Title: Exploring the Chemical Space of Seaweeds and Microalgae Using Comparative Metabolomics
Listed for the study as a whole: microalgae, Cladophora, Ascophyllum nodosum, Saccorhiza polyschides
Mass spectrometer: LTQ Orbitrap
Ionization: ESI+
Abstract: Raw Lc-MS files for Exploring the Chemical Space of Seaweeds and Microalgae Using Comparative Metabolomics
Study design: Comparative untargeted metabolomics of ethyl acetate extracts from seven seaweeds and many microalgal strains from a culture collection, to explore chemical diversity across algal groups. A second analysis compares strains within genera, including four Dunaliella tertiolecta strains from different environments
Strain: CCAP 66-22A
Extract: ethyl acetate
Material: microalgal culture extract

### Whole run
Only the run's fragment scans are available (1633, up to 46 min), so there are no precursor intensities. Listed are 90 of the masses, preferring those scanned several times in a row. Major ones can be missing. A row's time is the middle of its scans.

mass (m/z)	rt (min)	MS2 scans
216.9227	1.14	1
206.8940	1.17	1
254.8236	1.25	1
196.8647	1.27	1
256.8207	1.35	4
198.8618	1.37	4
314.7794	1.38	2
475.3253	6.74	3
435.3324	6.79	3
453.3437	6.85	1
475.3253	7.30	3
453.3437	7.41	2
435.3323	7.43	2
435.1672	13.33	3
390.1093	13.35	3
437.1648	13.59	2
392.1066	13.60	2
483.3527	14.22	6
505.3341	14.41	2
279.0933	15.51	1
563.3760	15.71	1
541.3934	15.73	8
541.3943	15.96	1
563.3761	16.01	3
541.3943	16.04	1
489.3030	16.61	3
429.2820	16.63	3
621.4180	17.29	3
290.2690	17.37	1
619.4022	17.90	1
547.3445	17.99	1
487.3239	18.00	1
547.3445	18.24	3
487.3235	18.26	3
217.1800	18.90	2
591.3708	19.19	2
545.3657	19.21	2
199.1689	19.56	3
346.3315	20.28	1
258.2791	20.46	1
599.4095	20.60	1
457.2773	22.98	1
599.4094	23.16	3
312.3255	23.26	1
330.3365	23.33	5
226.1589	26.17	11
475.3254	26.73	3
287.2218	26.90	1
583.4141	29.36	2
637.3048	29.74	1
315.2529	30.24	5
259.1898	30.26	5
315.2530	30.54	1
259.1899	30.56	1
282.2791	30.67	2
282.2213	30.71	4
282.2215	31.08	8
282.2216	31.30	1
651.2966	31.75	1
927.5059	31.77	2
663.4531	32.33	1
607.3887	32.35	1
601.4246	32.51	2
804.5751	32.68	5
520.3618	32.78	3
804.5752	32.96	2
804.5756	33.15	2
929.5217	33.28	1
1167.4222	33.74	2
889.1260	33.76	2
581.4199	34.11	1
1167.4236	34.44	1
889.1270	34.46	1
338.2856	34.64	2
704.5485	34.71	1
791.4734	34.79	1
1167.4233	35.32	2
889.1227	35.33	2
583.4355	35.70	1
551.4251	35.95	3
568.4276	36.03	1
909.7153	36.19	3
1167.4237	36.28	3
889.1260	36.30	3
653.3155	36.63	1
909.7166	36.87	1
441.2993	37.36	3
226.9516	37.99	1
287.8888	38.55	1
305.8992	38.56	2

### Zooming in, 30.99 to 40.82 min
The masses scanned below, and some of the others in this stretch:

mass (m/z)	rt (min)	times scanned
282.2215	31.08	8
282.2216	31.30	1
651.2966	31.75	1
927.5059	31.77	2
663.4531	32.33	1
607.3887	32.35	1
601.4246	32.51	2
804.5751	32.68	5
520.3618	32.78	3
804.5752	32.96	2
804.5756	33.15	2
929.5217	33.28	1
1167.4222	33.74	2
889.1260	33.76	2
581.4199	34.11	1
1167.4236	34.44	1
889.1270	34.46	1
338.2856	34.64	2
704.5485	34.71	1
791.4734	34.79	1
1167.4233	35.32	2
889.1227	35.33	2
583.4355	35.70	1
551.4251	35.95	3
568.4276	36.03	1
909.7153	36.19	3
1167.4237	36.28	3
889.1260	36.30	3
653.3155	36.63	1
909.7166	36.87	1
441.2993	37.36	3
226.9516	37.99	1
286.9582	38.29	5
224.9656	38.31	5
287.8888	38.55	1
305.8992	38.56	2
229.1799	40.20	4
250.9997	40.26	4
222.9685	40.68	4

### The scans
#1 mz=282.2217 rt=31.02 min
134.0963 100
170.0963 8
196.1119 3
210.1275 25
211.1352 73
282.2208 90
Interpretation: [M+H]+ of C20H27N; best candidate, uncertain: N-phenyl-4-(2,4,4-trimethylpentan-2-yl)aniline, CC(C)(C)CC(C)(C)c1ccc(Nc2ccccc2)cc1.
Structure candidates for C20H27N [M+H]+, most likely first: N-phenyl-4-(2,4,4-trimethylpentan-2-yl)aniline, CC(C)(C)CC(C)(C)c1ccc(Nc2ccccc2)cc1 0.55 | DBDPA, CC(C)(C)c1ccc(Nc2ccc(C(C)(C)C)cc2)cc1 0.10 | 4-(2-methylheptan-2-yl)-N-phenylaniline, CCCCCC(C)(C)c1ccc(Nc2ccccc2)cc1 0.06 | none of these 0.29

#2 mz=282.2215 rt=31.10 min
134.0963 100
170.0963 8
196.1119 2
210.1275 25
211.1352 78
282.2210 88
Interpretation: [M+H]+ of C20H27N; best candidate, uncertain: N-phenyl-4-(2,4,4-trimethylpentan-2-yl)aniline, CC(C)(C)CC(C)(C)c1ccc(Nc2ccccc2)cc1. Class: Benzene and substituted derivatives.
Structure candidates for C20H27N [M+H]+, most likely first: N-phenyl-4-(2,4,4-trimethylpentan-2-yl)aniline, CC(C)(C)CC(C)(C)c1ccc(Nc2ccccc2)cc1 0.56 | DBDPA, CC(C)(C)c1ccc(Nc2ccc(C(C)(C)C)cc2)cc1 0.10 | 4-(2-methylheptan-2-yl)-N-phenylaniline, CCCCCC(C)(C)c1ccc(Nc2ccccc2)cc1 0.06 | none of these 0.28

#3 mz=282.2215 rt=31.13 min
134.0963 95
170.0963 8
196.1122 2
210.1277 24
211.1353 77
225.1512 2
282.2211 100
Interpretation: [M+H]+ of C20H27N; best candidate, uncertain: N-phenyl-4-(2,4,4-trimethylpentan-2-yl)aniline, CC(C)(C)CC(C)(C)c1ccc(Nc2ccccc2)cc1.
Structure candidates for C20H27N [M+H]+, most likely first: N-phenyl-4-(2,4,4-trimethylpentan-2-yl)aniline, CC(C)(C)CC(C)(C)c1ccc(Nc2ccccc2)cc1 0.55 | DBDPA, CC(C)(C)c1ccc(Nc2ccc(C(C)(C)C)cc2)cc1 0.10 | 4-(2-methylheptan-2-yl)-N-phenylaniline, CCCCCC(C)(C)c1ccc(Nc2ccccc2)cc1 0.06 | none of these 0.29

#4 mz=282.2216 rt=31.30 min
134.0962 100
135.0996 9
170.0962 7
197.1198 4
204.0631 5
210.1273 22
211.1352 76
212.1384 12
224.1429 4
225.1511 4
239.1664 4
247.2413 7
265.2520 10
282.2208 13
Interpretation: [M+H]+ of C20H27N; best candidate, uncertain: N-phenyl-4-(2,4,4-trimethylpentan-2-yl)aniline, CC(C)(C)CC(C)(C)c1ccc(Nc2ccccc2)cc1. Class: Benzene and substituted derivatives.
Structure candidates for C20H27N [M+H]+, most likely first: N-phenyl-4-(2,4,4-trimethylpentan-2-yl)aniline, CC(C)(C)CC(C)(C)c1ccc(Nc2ccccc2)cc1 0.54 | DBDPA, CC(C)(C)c1ccc(Nc2ccc(C(C)(C)C)cc2)cc1 0.10 | 4-(2-methylheptan-2-yl)-N-phenylaniline, CCCCCC(C)(C)c1ccc(Nc2ccccc2)cc1 0.06 | none of these 0.30

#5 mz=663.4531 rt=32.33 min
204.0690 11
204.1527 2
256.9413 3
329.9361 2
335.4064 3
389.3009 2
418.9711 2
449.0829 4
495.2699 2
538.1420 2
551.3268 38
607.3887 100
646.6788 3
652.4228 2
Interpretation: Best ion formula, uncertain: C42H64O4P+.

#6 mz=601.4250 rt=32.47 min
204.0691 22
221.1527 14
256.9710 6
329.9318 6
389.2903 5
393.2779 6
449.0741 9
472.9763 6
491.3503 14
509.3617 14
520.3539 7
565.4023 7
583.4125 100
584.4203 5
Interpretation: Best ion formula, uncertain: C40H57O4+.

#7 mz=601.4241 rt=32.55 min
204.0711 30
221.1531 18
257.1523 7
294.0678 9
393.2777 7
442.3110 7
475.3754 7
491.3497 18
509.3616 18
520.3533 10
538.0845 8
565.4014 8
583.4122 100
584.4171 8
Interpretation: Best ion formula, uncertain: C40H57O4+.

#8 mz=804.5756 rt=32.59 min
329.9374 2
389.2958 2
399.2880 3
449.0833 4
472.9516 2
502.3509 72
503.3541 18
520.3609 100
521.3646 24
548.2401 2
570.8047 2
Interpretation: The ion is C50H78NO7+.

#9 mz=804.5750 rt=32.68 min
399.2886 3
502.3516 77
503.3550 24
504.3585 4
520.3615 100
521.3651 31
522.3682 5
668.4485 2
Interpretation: The ion is C50H78NO7+.

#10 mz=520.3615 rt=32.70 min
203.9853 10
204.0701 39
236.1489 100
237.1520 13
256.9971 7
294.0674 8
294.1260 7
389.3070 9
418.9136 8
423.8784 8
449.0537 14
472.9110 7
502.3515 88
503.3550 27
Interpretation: Best ion formula, uncertain: C28H51NNaO6+.

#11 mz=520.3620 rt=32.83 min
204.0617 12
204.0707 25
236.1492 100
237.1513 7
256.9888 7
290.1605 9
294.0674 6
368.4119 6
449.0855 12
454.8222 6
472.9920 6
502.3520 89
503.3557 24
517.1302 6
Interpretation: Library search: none. Ranked ion formulas (unconfirmed): C30H50NO6+, score 0.61. Neutral losses: H2O to 502.3520.

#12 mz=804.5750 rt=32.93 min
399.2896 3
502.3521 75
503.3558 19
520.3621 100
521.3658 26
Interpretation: Likely formula C50H77NO7 ([M+H]+, ion C50H78NO7+).

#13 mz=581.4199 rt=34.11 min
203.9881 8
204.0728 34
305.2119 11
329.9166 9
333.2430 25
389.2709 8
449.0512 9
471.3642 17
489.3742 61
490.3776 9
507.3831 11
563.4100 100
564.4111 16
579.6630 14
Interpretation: Likely formula C37H56O5 ([M+H]+, ion C37H57O5+).

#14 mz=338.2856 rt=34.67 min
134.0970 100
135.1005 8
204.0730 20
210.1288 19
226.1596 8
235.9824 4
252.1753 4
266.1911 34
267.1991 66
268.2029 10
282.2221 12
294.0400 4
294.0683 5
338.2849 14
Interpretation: [M+H]+ of C24H35N, probably CC(C)(C)CC(C)(C)c1ccc(Nc2ccc(C(C)(C)C)cc2)cc1.
Structure candidates for C24H35N [M+H]+, most likely first: CC(C)(C)CC(C)(C)c1ccc(Nc2ccc(C(C)(C)C)cc2)cc1 0.73 | none of these 0.27

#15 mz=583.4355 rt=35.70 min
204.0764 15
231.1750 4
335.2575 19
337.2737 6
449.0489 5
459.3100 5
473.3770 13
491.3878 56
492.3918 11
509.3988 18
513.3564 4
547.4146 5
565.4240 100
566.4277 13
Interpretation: Level 4: C37H59O5+.

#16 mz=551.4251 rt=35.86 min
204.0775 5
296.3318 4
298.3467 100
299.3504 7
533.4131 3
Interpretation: The ion is C40H55O+. A better scan would help confirm this.

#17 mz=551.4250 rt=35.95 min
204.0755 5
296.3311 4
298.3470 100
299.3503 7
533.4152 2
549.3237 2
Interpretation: The ion is C40H55O+. A better scan would help confirm this.

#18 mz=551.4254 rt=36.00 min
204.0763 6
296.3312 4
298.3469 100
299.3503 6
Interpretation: The ion is C40H55O+. A better scan would help confirm this.

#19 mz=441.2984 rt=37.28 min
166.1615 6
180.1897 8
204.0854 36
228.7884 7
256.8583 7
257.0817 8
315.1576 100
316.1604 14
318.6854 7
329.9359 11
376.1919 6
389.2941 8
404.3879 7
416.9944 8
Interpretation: Best ion formula, uncertain: C26H42NaO4+. A better scan would help confirm this.
Structure candidates for C26H42O4 [M+Na]+, most likely first: Diisononyl phthalate, CC(C)CCCCCCOC(=O)c1ccccc1C(=O)OCCCCCCC(C)C 0.28 | Bis(3,5,5-trimethylhexyl) phthalate, CC(CCOC(=O)c1ccccc1C(=O)OCCC(C)CC(C)(C)C)CC(C)(C)C 0.05 | Di(2,6-dimethyl-4-heptyl) phthalate, CC(C)CC(CC(C)C)OC(=O)c1ccccc1C(=O)OC(CC(C)C)CC(C)C 0.03 | bis(2,4-dimethylheptyl) benzene-1,2-dicarboxylate, CCCC(C)CC(C)COC(=O)c1ccccc1C(=O)OCC(C)CC(C)CCC 0.03 | Dinonyl phthalate, CCCCCCCCCOC(=O)c1ccccc1C(=O)OCCCCCCCCC 0.03 | none of these 0.58

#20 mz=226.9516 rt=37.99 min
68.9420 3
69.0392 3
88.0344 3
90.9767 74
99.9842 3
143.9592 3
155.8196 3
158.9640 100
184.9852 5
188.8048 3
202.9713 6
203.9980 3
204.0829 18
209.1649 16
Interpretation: Likely salt cluster ion.

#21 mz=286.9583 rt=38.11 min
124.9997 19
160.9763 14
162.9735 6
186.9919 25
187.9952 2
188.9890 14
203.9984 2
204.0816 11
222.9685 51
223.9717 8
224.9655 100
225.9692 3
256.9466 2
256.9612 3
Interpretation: Best ion formula, uncertain: C6H13Cl3O4P+. The selected precursor is its M+2 isotope peak.

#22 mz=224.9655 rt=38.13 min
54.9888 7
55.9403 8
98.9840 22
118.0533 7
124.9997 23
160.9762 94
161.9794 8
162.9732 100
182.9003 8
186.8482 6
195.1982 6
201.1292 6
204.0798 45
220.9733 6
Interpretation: Likely inorganic or metal-containing ion.

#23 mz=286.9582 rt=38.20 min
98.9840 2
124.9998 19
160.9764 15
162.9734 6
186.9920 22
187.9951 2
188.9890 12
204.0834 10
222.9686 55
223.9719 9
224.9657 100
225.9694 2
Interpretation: Best ion formula, uncertain: C6H13Cl3O4P+. The selected precursor is its M+2 isotope peak.

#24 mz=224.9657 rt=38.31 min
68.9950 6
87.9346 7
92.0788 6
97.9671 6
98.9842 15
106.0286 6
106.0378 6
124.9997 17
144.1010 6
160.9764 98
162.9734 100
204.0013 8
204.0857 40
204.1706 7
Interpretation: Likely inorganic or metal-containing ion.

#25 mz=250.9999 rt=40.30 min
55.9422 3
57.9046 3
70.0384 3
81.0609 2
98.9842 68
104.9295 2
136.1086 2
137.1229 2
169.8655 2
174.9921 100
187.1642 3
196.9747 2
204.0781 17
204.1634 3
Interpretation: [M+H]+ of C6H13Cl2O4P; best candidate, uncertain: Bis-(1-chloro-2-propyl) phosphate, CC(CCl)OP(=O)(O)OC(C)CCl. A better scan would help confirm this.
Structure candidates for C6H13Cl2O4P [M+H]+, most likely first: Bis-(1-chloro-2-propyl) phosphate, CC(CCl)OP(=O)(O)OC(C)CCl 0.60 | none of these 0.40

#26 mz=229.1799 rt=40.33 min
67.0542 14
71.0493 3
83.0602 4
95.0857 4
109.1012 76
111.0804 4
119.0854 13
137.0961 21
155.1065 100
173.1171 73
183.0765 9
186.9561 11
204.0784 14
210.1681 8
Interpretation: Likely formula C13H24O3 ([M+H]+, ion C13H25O3+).

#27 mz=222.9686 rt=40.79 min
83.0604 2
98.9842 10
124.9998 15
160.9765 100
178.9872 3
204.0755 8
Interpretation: Best ion formula, uncertain: C4H10Cl2O4P+. May be an in-source fragment.

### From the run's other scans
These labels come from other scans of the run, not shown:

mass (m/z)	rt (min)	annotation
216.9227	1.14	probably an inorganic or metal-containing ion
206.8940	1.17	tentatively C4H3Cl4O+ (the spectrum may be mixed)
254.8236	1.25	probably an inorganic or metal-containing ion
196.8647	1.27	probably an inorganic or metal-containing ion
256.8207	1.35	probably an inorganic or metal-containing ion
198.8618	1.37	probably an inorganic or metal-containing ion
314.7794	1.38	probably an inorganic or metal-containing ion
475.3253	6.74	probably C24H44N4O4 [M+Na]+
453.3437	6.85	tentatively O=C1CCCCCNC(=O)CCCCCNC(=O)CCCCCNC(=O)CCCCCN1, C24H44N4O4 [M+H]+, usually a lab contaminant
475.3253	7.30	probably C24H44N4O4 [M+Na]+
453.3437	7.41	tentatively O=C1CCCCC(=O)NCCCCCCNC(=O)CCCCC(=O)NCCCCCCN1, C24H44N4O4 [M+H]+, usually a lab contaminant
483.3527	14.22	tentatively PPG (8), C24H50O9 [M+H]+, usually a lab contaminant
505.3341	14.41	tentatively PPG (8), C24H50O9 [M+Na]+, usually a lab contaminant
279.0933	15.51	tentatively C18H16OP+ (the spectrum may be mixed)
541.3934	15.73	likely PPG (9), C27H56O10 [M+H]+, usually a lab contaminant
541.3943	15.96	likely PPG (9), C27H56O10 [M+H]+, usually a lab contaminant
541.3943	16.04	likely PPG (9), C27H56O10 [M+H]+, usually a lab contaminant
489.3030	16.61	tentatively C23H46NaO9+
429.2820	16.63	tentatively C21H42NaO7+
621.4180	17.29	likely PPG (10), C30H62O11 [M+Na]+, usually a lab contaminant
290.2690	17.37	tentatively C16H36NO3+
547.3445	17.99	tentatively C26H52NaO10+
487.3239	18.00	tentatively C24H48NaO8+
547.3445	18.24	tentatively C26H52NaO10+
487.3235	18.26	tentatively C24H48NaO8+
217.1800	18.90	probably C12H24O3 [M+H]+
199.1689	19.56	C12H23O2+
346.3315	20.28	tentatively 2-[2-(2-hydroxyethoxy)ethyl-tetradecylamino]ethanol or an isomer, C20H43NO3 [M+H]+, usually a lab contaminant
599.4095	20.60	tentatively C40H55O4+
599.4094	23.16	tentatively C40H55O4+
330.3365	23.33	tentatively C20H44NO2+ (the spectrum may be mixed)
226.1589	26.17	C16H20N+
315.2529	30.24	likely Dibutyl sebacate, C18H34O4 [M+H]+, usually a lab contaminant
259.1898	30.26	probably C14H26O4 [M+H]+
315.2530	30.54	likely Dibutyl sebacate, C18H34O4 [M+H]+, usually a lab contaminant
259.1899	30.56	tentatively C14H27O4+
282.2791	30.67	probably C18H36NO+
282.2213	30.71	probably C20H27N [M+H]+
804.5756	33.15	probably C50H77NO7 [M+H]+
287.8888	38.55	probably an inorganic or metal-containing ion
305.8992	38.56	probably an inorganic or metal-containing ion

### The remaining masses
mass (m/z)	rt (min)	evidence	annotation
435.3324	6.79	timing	probably [M+H-H2O]+ of the molecule that gives 453.3437 (tentatively O=C1CCCCCNC(=O)CCCCCNC(=O)CCCCCNC(=O)CCCCCN1), usually a lab contaminant
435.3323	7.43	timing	probably [M+H-H2O]+ of the molecule that gives 453.3437 (tentatively O=C1CCCCC(=O)NCCCCCCNC(=O)CCCCC(=O)NCCCCCCN1), usually a lab contaminant
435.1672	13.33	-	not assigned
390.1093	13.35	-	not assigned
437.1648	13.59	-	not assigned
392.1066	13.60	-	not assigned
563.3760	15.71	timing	probably [M+Na]+ of the molecule that gives 541.3934 (likely PPG (9)), usually a lab contaminant
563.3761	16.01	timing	probably [M+Na]+ of the molecule that gives 541.3943 (likely PPG (9)), usually a lab contaminant
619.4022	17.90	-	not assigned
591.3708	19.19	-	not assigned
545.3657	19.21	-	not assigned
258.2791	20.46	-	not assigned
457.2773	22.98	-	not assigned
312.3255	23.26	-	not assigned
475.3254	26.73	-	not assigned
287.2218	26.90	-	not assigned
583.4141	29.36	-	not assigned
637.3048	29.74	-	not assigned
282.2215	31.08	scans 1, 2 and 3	tentatively N-phenyl-4-(2,4,4-trimethylpentan-2-yl)aniline, C20H27N [M+H]+, usually a lab contaminant
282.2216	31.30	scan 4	tentatively N-phenyl-4-(2,4,4-trimethylpentan-2-yl)aniline, C20H27N [M+H]+, usually a lab contaminant
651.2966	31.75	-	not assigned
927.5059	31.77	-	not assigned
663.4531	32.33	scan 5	tentatively C42H64O4P+
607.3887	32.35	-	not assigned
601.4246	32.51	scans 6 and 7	tentatively C40H57O4+
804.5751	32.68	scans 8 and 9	probably C50H78NO7+
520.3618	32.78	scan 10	tentatively C28H51NNaO6+
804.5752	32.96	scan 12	probably C50H77NO7 [M+H]+
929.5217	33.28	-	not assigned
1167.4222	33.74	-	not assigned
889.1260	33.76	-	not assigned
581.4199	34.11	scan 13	probably C37H56O5 [M+H]+
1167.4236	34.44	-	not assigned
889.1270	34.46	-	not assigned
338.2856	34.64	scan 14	likely CC(C)(C)CC(C)(C)c1ccc(Nc2ccc(C(C)(C)C)cc2)cc1, C24H35N [M+H]+, usually a lab contaminant
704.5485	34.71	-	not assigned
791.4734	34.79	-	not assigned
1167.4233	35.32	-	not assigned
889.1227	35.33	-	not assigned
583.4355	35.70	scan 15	C37H59O5+
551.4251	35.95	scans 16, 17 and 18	probably C40H55O+
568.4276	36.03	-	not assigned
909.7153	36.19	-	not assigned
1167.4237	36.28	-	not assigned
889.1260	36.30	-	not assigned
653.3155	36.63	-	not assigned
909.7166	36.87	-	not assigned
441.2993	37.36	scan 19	tentatively C26H42NaO4+
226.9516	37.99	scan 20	probably a salt cluster ion
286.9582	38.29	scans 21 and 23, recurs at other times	perhaps an isotope peak of C6H13Cl3O4P+ (perhaps background, or a peak's tail)
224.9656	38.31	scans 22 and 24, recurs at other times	probably an inorganic or metal-containing ion (perhaps background, or a peak's tail)
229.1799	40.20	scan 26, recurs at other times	probably C13H24O3 [M+H]+ (perhaps background, or a peak's tail)
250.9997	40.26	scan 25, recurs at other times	tentatively Bis-(1-chloro-2-propyl) phosphate, C6H13Cl2O4P [M+H]+, usually a lab contaminant (perhaps background, or a peak's tail)
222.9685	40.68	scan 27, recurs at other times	tentatively C4H10Cl2O4P+ (perhaps background, or a peak's tail)

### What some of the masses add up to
- At 6.85 min, 2 masses probably come from one molecule, tentatively O=C1CCCCCNC(=O)CCCCCNC(=O)CCCCCNC(=O)CCCCCN1 (C24H44N4O4), usually a lab contaminant: 453.3437 [M+H]+ and 435.3324 [M+H-H2O]+.
- At 7.41 min, 2 masses probably come from one molecule, tentatively O=C1CCCCC(=O)NCCCCCCNC(=O)CCCCC(=O)NCCCCCCN1 (C24H44N4O4), usually a lab contaminant: 453.3437 [M+H]+ and 435.3323 [M+H-H2O]+.
- At 15.73 min, 2 masses probably come from one molecule, likely PPG (9) (C27H56O10), usually a lab contaminant: 541.3934 [M+H]+ and 563.3760 [M+Na]+.
- At 15.96 min, 2 masses probably come from one molecule, likely PPG (9) (C27H56O10), usually a lab contaminant: 541.3943 [M+H]+ and 563.3761 [M+Na]+.